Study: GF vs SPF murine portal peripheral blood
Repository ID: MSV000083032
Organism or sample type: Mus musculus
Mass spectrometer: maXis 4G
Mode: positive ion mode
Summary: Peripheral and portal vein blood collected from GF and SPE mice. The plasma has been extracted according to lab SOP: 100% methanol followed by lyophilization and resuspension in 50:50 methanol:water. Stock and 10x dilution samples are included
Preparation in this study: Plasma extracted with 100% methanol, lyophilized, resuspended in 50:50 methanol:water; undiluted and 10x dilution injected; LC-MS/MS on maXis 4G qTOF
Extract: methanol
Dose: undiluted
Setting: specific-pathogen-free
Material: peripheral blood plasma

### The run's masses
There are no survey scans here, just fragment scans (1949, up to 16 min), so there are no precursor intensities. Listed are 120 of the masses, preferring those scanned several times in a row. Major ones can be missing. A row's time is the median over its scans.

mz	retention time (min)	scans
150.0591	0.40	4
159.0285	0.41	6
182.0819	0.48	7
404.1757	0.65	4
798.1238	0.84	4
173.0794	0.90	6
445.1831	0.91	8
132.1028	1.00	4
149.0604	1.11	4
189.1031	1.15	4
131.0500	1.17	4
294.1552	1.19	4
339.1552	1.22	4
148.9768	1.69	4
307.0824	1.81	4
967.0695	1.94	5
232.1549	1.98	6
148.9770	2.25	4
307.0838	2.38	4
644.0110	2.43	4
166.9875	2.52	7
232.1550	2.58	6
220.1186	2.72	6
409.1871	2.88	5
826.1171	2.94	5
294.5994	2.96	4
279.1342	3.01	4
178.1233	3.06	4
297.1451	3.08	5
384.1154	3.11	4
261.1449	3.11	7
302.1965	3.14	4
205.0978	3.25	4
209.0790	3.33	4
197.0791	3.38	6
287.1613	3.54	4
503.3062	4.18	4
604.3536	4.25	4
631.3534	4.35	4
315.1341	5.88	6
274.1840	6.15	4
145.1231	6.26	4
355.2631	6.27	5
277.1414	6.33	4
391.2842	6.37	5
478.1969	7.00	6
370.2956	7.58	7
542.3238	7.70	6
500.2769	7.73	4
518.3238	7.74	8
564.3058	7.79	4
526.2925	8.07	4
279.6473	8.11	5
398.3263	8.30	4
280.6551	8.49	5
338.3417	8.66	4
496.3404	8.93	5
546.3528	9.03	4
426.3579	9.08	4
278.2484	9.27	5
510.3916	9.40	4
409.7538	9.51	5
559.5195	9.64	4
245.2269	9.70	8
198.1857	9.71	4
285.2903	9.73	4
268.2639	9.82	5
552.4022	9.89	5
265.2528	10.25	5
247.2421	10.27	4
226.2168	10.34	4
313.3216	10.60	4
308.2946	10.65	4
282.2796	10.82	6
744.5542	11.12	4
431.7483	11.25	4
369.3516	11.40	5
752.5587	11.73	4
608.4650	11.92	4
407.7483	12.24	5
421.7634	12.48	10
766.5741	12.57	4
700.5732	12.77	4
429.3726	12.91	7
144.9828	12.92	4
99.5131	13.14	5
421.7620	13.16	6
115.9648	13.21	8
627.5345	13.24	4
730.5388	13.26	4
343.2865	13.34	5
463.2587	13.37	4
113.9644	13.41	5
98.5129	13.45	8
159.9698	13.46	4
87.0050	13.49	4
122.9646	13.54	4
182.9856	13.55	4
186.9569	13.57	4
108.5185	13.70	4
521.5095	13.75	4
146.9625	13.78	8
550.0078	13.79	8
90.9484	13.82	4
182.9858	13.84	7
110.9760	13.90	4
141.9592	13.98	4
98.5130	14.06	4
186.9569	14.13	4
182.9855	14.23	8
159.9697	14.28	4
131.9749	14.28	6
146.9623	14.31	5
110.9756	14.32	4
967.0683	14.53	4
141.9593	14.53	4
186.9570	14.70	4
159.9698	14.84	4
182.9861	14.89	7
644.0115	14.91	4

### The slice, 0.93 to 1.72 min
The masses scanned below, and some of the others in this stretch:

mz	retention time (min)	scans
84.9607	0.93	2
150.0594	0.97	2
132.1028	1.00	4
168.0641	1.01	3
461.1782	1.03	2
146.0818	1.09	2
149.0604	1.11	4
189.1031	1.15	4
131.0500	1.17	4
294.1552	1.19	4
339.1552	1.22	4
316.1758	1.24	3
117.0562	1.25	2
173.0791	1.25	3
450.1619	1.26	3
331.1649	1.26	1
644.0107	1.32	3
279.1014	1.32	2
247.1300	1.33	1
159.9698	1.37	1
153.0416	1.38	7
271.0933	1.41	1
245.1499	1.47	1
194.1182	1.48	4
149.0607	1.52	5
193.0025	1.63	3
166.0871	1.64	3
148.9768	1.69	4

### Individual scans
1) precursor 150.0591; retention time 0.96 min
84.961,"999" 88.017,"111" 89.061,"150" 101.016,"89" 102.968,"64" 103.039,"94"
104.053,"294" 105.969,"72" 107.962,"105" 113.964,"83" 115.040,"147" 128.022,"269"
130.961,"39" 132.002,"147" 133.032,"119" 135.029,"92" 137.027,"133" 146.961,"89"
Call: Precursor loses NH3 to 133.032. No confident formula. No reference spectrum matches.

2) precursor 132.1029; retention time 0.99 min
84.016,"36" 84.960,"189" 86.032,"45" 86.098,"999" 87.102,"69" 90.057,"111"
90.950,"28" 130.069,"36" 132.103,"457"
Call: Precursor loses C3H6 to 90.057, CH2O2 to 86.098. Fragments with one fitting formula: 86.098 C5H12N+. Possible markers: 86.098 (leucine or isoleucine immonium). No confident formula. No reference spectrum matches.

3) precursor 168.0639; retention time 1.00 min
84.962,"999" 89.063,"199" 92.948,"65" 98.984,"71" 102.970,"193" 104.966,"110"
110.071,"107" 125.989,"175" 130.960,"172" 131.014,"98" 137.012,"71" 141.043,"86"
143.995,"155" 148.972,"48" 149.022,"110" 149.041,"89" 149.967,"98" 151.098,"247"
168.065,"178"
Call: Best ion formula, uncertain: C6H11NNaO3+. Another ion of the same compound would help confirm this. Some main peaks are unassigned, so the spectrum may be mixed.

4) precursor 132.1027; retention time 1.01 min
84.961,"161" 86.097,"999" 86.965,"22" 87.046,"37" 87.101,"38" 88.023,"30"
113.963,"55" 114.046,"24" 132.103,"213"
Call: [M+H]+ of C6H13NO2; a weak lead is Leucine, CC(C)CC(N)C(=O)O or something close to it. Estimated probability 0.60. Likely class: Carboxylic acids and derivatives.
Peak formulas, by exact mass:
86.097 C5H12N+ (loss of CH2O2)
132.103 C6H14NO2+ (precursor)

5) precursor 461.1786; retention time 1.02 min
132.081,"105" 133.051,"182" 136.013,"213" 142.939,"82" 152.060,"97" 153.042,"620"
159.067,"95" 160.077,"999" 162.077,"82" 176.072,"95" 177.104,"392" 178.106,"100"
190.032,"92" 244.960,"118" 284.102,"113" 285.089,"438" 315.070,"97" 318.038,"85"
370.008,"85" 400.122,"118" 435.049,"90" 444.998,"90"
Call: Fragments with one fitting formula: 159.067 C8H7N4+, 133.051 C6H5N4+, 132.081 C9H10N+. No confident formula. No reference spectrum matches.

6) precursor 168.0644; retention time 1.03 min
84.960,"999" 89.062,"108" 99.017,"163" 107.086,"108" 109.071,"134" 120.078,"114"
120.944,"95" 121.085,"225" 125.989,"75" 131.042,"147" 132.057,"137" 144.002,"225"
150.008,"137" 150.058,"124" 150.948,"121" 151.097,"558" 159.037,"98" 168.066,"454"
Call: No confident formula. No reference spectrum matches.

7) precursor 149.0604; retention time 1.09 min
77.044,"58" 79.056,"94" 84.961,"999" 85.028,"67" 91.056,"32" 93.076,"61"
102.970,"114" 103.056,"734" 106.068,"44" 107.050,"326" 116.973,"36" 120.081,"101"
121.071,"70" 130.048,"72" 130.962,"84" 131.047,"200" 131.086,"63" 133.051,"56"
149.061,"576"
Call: Precursor loses C2H2O to 107.050, CH2O2 to 103.056. Fragments with one fitting formula: 107.050 C7H7O+. No confident formula. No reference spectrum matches.

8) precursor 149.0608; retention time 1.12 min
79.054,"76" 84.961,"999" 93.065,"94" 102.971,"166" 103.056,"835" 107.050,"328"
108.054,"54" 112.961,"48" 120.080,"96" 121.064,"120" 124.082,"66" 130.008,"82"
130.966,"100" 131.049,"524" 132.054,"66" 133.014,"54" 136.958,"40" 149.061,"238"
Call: Precursor loses C2H2O to 107.050, CH2O2 to 103.056. Fragments with one fitting formula: 107.050 C7H7O+. No confident formula. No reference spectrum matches.

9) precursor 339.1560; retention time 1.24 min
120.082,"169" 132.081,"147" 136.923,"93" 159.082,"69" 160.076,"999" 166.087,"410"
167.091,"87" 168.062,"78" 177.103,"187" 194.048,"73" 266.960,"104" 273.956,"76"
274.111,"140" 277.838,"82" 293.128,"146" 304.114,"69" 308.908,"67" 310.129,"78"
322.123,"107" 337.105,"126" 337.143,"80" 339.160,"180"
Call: Ion C16H23N2O6+, likely [M+H]+ of C16H22N2O6; structure open. A better scan would help confirm this. Estimated probability 0.74.
Peak formulas, by exact mass:
120.082 C8H10N+
132.081 C9H10N+
159.082 C11H11O+
160.076 C10H10NO+
166.087 C9H12NO2+
177.103 C10H13N2O+
293.128 C15H19NO5+•
310.129 C15H20NO6+ (loss of CH3N)
339.160 C16H23N2O6+ (precursor)
Candidates for C16H22N2O6 [M+H]+, with the chance of each:
Desoxyfructo-serotonin, O=C(CNCCc1c[nH]c2ccc(O)cc12)C(O)C(O)C(O)CO 0.10
Oc1ccc2[nH]cc(CCNCC3(O)OCC(O)C(O)C3O)c2c1 0.05
other 0.85

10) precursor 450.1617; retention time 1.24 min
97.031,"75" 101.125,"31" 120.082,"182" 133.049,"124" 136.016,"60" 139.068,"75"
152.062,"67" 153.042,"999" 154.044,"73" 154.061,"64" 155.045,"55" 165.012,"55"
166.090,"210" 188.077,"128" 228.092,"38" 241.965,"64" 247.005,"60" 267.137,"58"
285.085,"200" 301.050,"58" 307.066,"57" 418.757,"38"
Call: Fragments with one fitting formula: 155.045 C6H7N2O3+, 120.082 C8H10N+. Possible markers: 120.082 (phenylalanine immonium). No confident formula. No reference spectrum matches.

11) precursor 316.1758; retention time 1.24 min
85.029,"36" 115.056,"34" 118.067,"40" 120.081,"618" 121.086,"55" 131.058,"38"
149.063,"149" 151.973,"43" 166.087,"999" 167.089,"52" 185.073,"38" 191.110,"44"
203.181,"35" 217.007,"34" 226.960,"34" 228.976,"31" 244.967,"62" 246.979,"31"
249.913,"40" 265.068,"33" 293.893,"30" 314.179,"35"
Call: Best ion formula, uncertain: C15H26NO6+. This spectrum alone may not be enough to confirm it. Estimated probability 0.53.
Peak formulas, by exact mass:
120.081 C8H10N+
166.087 C9H12NO2+

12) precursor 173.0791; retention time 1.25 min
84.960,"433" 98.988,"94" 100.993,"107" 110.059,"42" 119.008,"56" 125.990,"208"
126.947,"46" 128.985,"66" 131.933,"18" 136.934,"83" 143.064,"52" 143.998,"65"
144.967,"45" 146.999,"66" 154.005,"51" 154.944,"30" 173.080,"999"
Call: Reads as inorganic or metal-containing ion. A better scan would help confirm this. Estimated probability 0.78.

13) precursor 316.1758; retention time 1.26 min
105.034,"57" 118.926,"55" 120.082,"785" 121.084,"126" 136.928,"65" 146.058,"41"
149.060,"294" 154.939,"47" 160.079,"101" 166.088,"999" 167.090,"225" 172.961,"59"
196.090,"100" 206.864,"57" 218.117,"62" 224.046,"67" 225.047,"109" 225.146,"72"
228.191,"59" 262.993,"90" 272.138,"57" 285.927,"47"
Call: Fragments with one fitting formula: 166.088 C9H12NO2+, 120.082 C8H10N+. Possible markers: 120.082 (phenylalanine immonium). Tentative formulas, best first: C15H26NO6+, score 0.36. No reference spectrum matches.

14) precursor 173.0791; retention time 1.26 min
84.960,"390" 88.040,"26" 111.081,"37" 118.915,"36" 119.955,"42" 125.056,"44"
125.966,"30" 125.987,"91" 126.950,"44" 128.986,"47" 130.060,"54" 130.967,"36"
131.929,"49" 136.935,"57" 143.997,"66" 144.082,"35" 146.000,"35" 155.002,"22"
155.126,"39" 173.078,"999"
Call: Reads as inorganic or metal-containing ion. A better scan would help confirm this. Estimated probability 0.78.

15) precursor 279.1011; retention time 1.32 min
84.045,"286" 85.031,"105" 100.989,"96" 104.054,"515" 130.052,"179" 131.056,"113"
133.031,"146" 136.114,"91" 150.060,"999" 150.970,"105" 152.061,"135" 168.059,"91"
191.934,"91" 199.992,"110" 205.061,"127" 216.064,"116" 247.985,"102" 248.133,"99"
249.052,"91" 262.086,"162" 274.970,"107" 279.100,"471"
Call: Best ion formula, uncertain: C10H19N2O5S+.

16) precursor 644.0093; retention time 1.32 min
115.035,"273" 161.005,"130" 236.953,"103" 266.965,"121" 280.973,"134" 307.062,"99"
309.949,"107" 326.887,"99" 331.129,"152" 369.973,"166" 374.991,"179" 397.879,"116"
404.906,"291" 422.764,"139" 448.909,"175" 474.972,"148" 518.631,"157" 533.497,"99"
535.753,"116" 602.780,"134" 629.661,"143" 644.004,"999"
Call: Reads as inorganic or metal-containing ion. Estimated probability 0.65.

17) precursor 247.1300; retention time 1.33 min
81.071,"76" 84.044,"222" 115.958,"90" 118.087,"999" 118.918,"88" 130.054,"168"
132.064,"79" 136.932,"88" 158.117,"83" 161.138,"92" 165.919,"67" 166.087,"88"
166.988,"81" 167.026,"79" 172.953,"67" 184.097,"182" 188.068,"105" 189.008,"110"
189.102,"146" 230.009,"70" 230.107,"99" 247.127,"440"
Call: Best ion formula, uncertain: C10H19N2O5+. A better scan would help confirm this. Estimated probability 0.72.
Peak formulas, by exact mass:
81.071 C6H9+
84.044 C4H6NO+
118.087 C5H12NO2+
166.087 C9H12NO2+
184.097 C9H14NO3+ (loss of CH5NO2)
247.127 C10H19N2O5+ (precursor)
Candidates for C10H18N2O5 [M+H]+, with the chance of each:
gamma-glutamylvaline, CC(C)C(NC(=O)CCC(N)C(=O)O)C(=O)O 0.25
2-amino-5-[[(1S)-1-carboxybutyl]amino]-5-oxopentanoic acid, CCCC(NC(=O)CCC(N)C(=O)O)C(=O)O 0.11
other 0.64

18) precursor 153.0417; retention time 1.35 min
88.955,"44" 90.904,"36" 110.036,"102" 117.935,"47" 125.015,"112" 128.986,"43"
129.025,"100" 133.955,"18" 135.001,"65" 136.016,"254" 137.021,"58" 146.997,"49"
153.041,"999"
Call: Precursor loses NH3 to 136.016, HNCO to 110.036. No confident formula. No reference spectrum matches.

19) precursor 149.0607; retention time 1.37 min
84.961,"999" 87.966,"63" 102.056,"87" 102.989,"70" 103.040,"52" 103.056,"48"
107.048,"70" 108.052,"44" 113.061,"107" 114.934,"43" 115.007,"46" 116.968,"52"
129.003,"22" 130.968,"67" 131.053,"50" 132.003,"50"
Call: No confident formula. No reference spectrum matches.

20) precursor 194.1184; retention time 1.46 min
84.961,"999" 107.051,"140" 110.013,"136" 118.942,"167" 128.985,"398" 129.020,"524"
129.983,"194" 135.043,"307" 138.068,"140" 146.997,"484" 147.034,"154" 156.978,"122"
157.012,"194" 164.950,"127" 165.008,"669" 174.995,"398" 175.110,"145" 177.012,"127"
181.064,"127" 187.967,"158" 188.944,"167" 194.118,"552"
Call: Best ion formula, uncertain: C11H16NO2+. A better scan would help confirm this. Some main peaks are unassigned, so the spectrum may be mixed.

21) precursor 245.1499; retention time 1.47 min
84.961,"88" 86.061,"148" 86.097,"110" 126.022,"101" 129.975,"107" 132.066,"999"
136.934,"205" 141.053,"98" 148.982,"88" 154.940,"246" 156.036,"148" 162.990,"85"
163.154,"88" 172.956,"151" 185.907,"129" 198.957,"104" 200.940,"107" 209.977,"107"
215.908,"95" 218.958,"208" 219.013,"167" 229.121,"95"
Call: Ion C11H21N2O4+, likely [M+H]+ of C11H20N2O4; structure open.

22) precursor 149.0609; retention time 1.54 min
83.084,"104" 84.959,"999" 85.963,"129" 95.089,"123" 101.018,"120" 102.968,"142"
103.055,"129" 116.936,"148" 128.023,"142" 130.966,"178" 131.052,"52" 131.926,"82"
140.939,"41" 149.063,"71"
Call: Precursor loses CH2O2 to 103.055. Fragments with one fitting formula: 103.055 C8H7+. No confident formula. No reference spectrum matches.

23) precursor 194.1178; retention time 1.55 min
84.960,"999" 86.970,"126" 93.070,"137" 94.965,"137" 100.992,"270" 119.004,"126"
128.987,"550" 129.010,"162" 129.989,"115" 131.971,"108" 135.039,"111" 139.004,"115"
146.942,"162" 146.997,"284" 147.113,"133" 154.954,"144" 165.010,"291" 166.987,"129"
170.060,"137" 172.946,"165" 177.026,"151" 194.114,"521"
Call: Fragments with one fitting formula: 93.070 C7H9+. No confident formula. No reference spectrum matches.

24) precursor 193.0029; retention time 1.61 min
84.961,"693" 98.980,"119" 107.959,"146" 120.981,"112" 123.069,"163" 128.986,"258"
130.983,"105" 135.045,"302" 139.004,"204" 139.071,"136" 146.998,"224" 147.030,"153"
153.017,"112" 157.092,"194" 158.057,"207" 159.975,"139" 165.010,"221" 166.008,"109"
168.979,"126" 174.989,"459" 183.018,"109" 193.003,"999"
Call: Precursor loses CO to 165.010, CH2O2 to 146.998. Fragments with one fitting formula: 147.030 C5H7O5+. No confident formula. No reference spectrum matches.

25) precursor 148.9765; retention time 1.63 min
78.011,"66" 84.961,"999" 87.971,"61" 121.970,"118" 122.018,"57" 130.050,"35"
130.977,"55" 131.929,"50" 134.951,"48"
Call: Reads as inorganic or metal-containing ion. Estimated probability 0.65.

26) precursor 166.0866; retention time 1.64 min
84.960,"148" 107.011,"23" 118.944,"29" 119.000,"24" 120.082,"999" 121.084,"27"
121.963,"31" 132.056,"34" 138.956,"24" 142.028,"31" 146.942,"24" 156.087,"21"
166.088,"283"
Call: Best structure, with high confidence: Phenylalanine, NC(Cc1ccccc1)C(=O)O (C9H11NO2, [M+H]+). Estimated probability 0.91. Likely class: Carboxylic acids and derivatives. A better scan would help confirm this.
Peak formulas, by exact mass:
120.082 C8H10N+ phenylalanine immonium
166.088 C9H12NO2+ (precursor)
Candidates for C9H11NO2 [M+H]+, with the chance of each:
Phenylalanine, NC(Cc1ccccc1)C(=O)O 0.91
other 0.09

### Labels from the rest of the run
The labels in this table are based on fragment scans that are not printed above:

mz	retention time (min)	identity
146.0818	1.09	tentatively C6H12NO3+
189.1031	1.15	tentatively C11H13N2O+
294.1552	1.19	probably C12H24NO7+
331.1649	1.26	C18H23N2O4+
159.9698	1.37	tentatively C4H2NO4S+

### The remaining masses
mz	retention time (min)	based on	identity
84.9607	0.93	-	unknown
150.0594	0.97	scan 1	unknown
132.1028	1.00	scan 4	tentatively Leucine or an isomer, C6H13NO2 [M+H]+
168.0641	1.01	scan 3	tentatively C6H11NNaO3+ (the spectrum may be mixed)
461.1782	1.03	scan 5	unknown
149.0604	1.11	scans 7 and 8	unknown
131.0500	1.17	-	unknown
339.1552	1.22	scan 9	probably C16H22N2O6 [M+H]+
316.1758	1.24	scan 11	tentatively C15H26NO6+
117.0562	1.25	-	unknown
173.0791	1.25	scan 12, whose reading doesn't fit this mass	unknown
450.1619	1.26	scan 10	unknown
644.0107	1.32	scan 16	probably an inorganic or metal-containing ion
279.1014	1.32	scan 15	tentatively C10H19N2O5S+
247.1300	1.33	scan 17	tentatively C10H19N2O5+
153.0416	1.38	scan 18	unknown
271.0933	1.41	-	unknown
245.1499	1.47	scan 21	probably C11H20N2O4 [M+H]+
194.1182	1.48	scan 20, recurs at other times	tentatively C11H16NO2+ (the spectrum may be mixed) (perhaps background, or a peak's tail)
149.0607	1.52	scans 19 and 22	unknown
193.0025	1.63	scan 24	unknown
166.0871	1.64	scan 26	likely Phenylalanine, C9H11NO2 [M+H]+
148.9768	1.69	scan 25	probably an inorganic or metal-containing ion